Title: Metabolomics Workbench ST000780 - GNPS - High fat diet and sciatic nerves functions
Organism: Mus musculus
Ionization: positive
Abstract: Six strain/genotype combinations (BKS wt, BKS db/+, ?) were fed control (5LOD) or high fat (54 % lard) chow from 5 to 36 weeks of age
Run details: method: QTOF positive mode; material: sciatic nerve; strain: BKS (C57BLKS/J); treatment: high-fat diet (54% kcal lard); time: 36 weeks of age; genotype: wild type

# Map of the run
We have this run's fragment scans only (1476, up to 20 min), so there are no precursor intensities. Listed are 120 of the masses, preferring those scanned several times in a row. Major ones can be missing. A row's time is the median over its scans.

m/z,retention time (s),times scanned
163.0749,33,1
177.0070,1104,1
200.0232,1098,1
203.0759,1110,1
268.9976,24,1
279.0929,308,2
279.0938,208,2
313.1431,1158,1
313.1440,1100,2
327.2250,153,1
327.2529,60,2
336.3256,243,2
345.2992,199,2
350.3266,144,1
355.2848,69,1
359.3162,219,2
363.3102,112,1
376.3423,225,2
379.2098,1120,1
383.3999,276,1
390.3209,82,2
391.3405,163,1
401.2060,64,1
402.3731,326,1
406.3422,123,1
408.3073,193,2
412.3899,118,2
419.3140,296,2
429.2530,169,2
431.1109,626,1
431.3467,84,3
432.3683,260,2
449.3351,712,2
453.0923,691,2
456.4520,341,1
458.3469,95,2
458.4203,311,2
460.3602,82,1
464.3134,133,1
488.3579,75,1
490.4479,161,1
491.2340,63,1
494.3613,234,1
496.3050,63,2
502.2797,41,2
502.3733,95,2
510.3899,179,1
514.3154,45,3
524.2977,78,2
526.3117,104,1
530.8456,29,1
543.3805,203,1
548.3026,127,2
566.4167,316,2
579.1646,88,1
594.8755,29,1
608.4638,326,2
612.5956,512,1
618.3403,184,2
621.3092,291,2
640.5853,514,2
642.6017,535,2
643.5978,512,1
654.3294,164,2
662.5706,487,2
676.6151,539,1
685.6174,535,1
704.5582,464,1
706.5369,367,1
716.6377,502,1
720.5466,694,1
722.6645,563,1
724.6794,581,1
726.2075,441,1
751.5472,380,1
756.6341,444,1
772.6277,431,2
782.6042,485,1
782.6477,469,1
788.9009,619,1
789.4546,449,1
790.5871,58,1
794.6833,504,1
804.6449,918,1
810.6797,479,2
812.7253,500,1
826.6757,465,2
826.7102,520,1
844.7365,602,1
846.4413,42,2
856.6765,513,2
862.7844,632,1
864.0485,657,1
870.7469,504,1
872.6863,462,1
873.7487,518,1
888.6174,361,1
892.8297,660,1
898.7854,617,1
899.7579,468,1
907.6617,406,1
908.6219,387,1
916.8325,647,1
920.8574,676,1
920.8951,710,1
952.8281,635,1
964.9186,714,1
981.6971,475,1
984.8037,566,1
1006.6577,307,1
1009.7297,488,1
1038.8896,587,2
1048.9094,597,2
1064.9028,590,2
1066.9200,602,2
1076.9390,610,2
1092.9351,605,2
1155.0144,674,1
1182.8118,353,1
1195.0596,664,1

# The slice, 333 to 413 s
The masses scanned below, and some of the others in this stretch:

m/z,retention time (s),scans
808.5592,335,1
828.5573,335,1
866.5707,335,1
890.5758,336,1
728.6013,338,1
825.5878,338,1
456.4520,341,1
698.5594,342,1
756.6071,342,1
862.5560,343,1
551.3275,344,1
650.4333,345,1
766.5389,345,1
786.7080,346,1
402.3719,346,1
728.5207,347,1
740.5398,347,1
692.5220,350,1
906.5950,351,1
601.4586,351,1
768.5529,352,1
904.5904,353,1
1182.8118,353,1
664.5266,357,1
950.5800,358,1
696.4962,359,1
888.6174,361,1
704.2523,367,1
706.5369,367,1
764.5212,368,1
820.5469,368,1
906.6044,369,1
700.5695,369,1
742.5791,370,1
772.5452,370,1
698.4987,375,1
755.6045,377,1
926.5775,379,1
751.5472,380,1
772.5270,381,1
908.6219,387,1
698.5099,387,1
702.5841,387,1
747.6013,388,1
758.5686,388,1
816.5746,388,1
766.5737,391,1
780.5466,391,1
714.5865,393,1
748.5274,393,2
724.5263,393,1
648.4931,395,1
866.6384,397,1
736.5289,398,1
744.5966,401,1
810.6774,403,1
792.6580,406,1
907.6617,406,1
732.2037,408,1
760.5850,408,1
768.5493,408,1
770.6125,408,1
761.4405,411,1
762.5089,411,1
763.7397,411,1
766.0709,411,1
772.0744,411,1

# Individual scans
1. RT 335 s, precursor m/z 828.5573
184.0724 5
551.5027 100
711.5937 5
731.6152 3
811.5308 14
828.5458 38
Level 3: PI 32:0 | C41H79O13P | [M+NH4]+.
Peak formulas, by exact mass:
551.5027 = C35H67O4+
811.5308 = C41H80O13P+ loss of NH3

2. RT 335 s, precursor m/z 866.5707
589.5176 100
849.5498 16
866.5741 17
C44H85NO13P+; most likely C44H81O13P as [M+NH4]+. No structure assigned. Estimated probability 1.00. Likely class: Glycerophospholipids.
Peak formulas, by exact mass:
589.5176 = C38H69O4+
849.5498 = C44H82O13P+ loss of NH3
866.5741 = C44H85NO13P+ precursor

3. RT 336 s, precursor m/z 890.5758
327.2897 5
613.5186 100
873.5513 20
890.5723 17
PI 37:4, C46H81O13P, [M+NH4]+; phosphatidylinositol by its class-specific fragments.
Peak formulas, by exact mass:
327.2897 = C20H39O3+
613.5186 = C40H69O4+
873.5513 = C46H82O13P+ loss of NH3
890.5723 = C46H85NO13P+ precursor

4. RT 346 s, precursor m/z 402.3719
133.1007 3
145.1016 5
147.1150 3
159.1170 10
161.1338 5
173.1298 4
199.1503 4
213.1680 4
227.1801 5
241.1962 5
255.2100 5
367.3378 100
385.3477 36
Composition C27H48NO+; not identified further. Estimated probability 1.00. Likely class: Steroids and steroid derivatives.
Peak formulas, by exact mass:
145.1016 = C11H13+
159.1170 = C12H15+
161.1338 = C12H17+
367.3378 = C27H43+ loss of H2O + NH3
385.3477 = C27H45O+ loss of NH3

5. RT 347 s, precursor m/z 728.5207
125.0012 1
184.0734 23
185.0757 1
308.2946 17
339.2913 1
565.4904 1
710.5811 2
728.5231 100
Fragments are those of a phosphatidylcholine. Mass fits PC 32:3, C40H74NO8P, as [M+H]+.
Peak formulas, by exact mass:
184.0734 = C5H15NO4P+
308.2946 = C20H38NO+
339.2913 = C21H39O3+
728.5231 = C40H75NO8P+ precursor

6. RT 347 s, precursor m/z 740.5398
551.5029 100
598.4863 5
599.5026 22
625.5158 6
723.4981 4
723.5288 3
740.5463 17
Best ion formula, uncertain: C38H79NO10P+. Estimated probability 0.62.
Peak formulas, by exact mass:
551.5029 = C35H67O4+
598.4863 = C31H69NO7P+
625.5158 = C34H74O7P+
740.5463 = C38H79NO10P+ precursor

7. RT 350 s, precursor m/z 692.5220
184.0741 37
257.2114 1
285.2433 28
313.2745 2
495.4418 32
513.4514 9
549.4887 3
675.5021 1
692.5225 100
Lipid: PC 29:0 (C37H74NO8P, [M+H]+). Sum composition; the individual chains are not resolved.
Peak formulas, by exact mass:
184.0741 = C5H15NO4P+
285.2433 = C17H33O3+
313.2745 = C19H37O3+
495.4418 = C31H59O4+
513.4514 = C31H61O5+
549.4887 = C35H65O4+
692.5225 = C37H75NO8P+ precursor

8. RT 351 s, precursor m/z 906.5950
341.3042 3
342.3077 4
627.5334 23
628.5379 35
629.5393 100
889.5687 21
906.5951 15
Best ion formula, uncertain: C47H87NO13P+. What was isolated is the M+2 isotope of that ion. Estimated probability 0.82.

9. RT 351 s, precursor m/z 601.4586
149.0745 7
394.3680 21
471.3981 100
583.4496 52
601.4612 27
C33H65N2O5S+; most likely C33H64N2O5S as [M+H]+. No structure assigned. Estimated probability 0.99. Likely class: Fatty Acyls.
Ranked candidates for C33H64N2O5S [M+H]+:
CCCCCCCCCCCCCCCCCCCCCC(=O)SCCNC(=O)CCNC(=O)C(O)C(C)(C)CO (in silico): 0.19
not listed: 0.81
Peak formulas, by exact mass:
149.0745 = C5H13N2OS+
394.3680 = C25H48NO2+
583.4496 = C33H63N2O4S+ loss of H2O
601.4612 = C33H65N2O5S+ precursor

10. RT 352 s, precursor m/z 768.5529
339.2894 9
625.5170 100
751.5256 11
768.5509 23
Tentatively the lipid PA 40:5 (C43H75O8P, [M+NH4]+). Estimated probability 0.53.
Peak formulas, by exact mass:
339.2894 = C21H39O3+
751.5256 = C43H76O8P+ loss of NH3
768.5509 = C43H79NO8P+ precursor

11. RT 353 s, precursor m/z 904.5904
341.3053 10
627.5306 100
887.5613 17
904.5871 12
Level 3: PI 38:4 | C47H83O13P | [M+NH4]+.
Peak formulas, by exact mass:
341.3053 = C21H41O3+
887.5613 = C47H84O13P+ loss of NH3
904.5871 = C47H87NO13P+ precursor

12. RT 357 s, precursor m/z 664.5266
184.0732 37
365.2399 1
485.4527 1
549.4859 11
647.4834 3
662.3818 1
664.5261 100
Lipid: PC O-28:0 (C36H74NO7P, [M+H]+).
Peak formulas, by exact mass:
184.0732 = C5H15NO4P+
549.4859 = C35H65O4+
664.5261 = C36H75NO7P+ precursor

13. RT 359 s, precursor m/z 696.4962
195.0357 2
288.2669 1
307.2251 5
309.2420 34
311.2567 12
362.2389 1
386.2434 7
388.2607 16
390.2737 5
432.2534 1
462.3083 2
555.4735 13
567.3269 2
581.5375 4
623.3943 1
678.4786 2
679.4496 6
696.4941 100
Likely the lipid PE O-34:5 (C39H70NO7P, [M+H]+). Estimated probability 0.71.
Peak formulas, by exact mass:
309.2420 = C19H33O3+
311.2567 = C19H35O3+
388.2607 = C20H39NO4P+
432.2534 = C21H39NO6P+
696.4941 = C39H71NO7P+ precursor

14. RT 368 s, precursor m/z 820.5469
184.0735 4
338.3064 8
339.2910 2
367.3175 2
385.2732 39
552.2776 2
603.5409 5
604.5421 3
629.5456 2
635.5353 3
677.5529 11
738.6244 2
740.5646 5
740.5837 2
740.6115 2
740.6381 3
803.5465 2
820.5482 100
Best ion formula, uncertain: C46H79NO9P+. Another ion of the same compound would help confirm this. Estimated probability 0.51.
Peak formulas, by exact mass:
184.0735 = C5H15NO4P+
338.3064 = C21H40NO2+
339.2910 = C21H39O3+
552.2776 = C28H43NO8P+
740.5837 = C46H78NO6+ loss of HPO3
820.5482 = C46H79NO9P+ precursor

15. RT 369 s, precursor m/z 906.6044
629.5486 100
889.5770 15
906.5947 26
Level 3: PI 38:3 | C47H85O13P | [M+NH4]+.
Peak formulas, by exact mass:
889.5770 = C47H86O13P+ loss of NH3

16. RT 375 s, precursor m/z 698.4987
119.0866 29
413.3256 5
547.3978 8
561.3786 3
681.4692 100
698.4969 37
Best ion formula, uncertain: C42H68NO7+. Estimated probability 0.58.
Ranked candidates for C42H64O7 [M+NH4]+:
CCCCCCCCCCCCCCCCCC(=O)OCC(O)C1OC(c2ccc(C)c(C)c2)OC2COC(c3ccc(C)c(C)c3)OC21: 0.14
not listed: 0.86
Peak formulas, by exact mass:
119.0866 = C9H11+
413.3256 = C24H45O5+
547.3978 = C33H55O6+
681.4692 = C42H65O7+ loss of NH3
698.4969 = C42H68NO7+ precursor

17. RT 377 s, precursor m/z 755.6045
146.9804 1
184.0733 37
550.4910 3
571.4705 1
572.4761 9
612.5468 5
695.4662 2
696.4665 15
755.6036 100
C43H84N2O6P+; most likely C43H83N2O6P as [M+H]+. No structure assigned. Estimated probability 0.97. Likely class: Sphingolipids.
Peak formulas, by exact mass:
184.0733 = C5H15NO4P+
612.5468 = C37H75NO3P+
755.6036 = C43H84N2O6P+ precursor

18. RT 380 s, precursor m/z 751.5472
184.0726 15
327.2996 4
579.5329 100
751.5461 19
C40H80O10P+; most likely C40H79O10P as [M+H]+. No structure assigned. Estimated probability 0.99. Likely class: Glycerophospholipids.
Peak formulas, by exact mass:
579.5329 = C37H71O4+
751.5461 = C40H80O10P+ precursor

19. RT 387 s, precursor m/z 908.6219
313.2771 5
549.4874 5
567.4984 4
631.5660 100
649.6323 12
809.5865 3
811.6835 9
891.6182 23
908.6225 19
Composition C47H91NO13P+; not identified further. Estimated probability 0.96. Likely class: Glycerophospholipids.
Peak formulas, by exact mass:
549.4874 = C35H65O4+
631.5660 = C41H75O4+
649.6323 = C46H81O+
891.6182 = C47H90NO12P+•
908.6225 = C47H91NO13P+ precursor

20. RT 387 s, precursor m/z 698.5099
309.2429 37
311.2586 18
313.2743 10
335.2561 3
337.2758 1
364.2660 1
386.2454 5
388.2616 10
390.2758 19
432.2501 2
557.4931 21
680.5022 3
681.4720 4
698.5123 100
C39H73NO7P+; most likely C39H72NO7P as [M+H]+. No structure assigned. Estimated probability 0.95. Likely class: Glycerophospholipids.
Peak formulas, by exact mass:
309.2429 = C19H33O3+
311.2586 = C19H35O3+
313.2743 = C19H37O3+
386.2454 = C20H37NO4P+
388.2616 = C20H39NO4P+
390.2758 = C20H41NO4P+
432.2501 = C21H39NO6P+
557.4931 = C37H65O3+
680.5022 = C39H71NO6P+ loss of H2O
698.5123 = C39H73NO7P+ precursor

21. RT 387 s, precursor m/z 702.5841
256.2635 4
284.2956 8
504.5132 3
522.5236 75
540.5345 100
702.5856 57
C40H79NO8, [M+H]+: HexCer 34:0;O2 or an isomer (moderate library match). (hexosylceramide).
Peak formulas, by exact mass:
256.2635 = C16H34NO+
284.2956 = C18H38NO+
504.5132 = C34H66NO+
522.5236 = C34H68NO2+
540.5345 = C34H70NO3+
702.5856 = C40H80NO8+ precursor

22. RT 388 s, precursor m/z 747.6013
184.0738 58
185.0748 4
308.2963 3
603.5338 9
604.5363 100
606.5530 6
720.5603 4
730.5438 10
Tentative formulas, best first: C41H84N2O7P+ 0.18. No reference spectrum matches.

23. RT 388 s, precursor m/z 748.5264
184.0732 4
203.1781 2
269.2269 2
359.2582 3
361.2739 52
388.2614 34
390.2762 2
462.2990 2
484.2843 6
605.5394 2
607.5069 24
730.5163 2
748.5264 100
Composition C43H75NO7P+; not identified further. Estimated probability 1.00. Likely class: Glycerophospholipids.
Peak formulas, by exact mass:
184.0732 = C5H15NO4P+
269.2269 = C20H29+
359.2582 = C23H35O3+
361.2739 = C23H37O3+
484.2843 = C25H43NO6P+
730.5163 = C43H73NO6P+ loss of H2O
748.5264 = C43H75NO7P+ precursor

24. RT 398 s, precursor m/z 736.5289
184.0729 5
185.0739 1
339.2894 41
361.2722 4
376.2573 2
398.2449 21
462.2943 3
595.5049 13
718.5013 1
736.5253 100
Best ion formula, uncertain: C42H75NO7P+. Estimated probability 0.78.
Peak formulas, by exact mass:
184.0729 = C5H15NO4P+
339.2894 = C21H39O3+
361.2722 = C23H37O3+
398.2449 = C21H37NO4P+
736.5253 = C42H75NO7P+ precursor

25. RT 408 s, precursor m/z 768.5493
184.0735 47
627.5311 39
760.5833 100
Best ion formula, uncertain: C43H79NO8P+.

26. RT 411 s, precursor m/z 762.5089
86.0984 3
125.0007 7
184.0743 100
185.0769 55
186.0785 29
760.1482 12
Best ion formula, uncertain: C41H74NNaO8P+. Estimated probability 0.78. Likely class: Glycerophospholipids.

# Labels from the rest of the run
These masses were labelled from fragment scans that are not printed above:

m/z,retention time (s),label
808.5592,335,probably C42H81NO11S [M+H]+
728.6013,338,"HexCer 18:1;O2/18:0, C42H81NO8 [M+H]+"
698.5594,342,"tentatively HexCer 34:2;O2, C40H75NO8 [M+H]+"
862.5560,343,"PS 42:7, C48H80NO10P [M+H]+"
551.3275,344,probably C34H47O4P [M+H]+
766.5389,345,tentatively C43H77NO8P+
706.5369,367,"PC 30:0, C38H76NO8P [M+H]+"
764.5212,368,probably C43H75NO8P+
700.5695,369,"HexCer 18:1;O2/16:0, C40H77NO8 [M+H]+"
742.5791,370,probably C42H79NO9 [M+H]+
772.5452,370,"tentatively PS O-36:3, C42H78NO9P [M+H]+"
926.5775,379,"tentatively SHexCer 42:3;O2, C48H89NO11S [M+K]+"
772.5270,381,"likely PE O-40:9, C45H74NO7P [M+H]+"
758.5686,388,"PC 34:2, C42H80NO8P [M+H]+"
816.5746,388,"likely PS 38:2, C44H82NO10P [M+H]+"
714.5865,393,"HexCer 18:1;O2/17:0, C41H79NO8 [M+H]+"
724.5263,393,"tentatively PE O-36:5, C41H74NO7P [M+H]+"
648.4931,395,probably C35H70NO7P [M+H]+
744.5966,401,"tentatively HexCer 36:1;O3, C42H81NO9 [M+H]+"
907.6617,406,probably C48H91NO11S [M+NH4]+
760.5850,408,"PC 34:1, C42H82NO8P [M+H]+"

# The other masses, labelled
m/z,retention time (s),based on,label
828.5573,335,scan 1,"PI 32:0, C41H79O13P [M+NH4]+"
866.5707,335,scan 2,probably C44H81O13P [M+NH4]+
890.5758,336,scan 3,"PI 37:4, C46H81O13P [M+NH4]+"
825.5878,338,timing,probably [M+NH4]+ of the molecule that gives 808.5592 (C42H81NO11S)
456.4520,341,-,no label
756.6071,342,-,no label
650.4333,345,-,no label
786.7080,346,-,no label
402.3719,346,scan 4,C27H48NO+
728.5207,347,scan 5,"PC 32:3, C40H74NO8P [M+H]+"
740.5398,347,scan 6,tentatively C38H79NO10P+
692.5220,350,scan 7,"PC 29:0, C37H74NO8P [M+H]+"
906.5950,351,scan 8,perhaps an isotope peak of C47H87NO13P+
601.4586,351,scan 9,probably C33H64N2O5S [M+H]+
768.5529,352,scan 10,"tentatively PA 40:5, C43H75O8P [M+NH4]+"
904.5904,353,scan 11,"PI 38:4, C47H83O13P [M+NH4]+"
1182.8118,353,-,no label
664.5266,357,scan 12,"PC O-28:0, C36H74NO7P [M+H]+"
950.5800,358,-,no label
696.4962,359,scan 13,"likely PE O-34:5, C39H70NO7P [M+H]+"
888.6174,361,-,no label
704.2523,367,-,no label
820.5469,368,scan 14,tentatively C46H79NO9P+
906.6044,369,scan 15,"PI 38:3, C47H85O13P [M+NH4]+"
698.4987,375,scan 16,tentatively C42H68NO7+
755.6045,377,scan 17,probably C43H83N2O6P [M+H]+
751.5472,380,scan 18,probably C40H79O10P [M+H]+
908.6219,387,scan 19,C47H91NO13P+
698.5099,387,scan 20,probably C39H72NO7P [M+H]+
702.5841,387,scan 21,"tentatively HexCer 34:0;O2 or an isomer, C40H79NO8 [M+H]+"
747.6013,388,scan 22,no label
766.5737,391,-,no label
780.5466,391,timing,probably [M+Na]+ of the molecule that gives 758.5686 (PC 34:2)
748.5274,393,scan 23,C43H75NO7P+
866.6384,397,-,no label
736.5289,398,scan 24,tentatively C42H75NO7P+
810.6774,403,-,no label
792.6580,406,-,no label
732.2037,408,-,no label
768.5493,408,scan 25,tentatively C43H79NO8P+
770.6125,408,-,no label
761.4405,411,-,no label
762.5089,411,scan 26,tentatively C41H74NNaO8P+
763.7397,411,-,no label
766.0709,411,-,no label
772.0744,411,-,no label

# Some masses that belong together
- At 335 s, 2 masses probably come from one molecule, C42H81NO11S: 808.5592 [M+H]+ and 825.5878 [M+NH4]+.
- At 388 s, 2 masses probably come from one molecule, PC 34:2 (C42H80NO8P): 758.5686 [M+H]+ and 780.5466 [M+Na]+.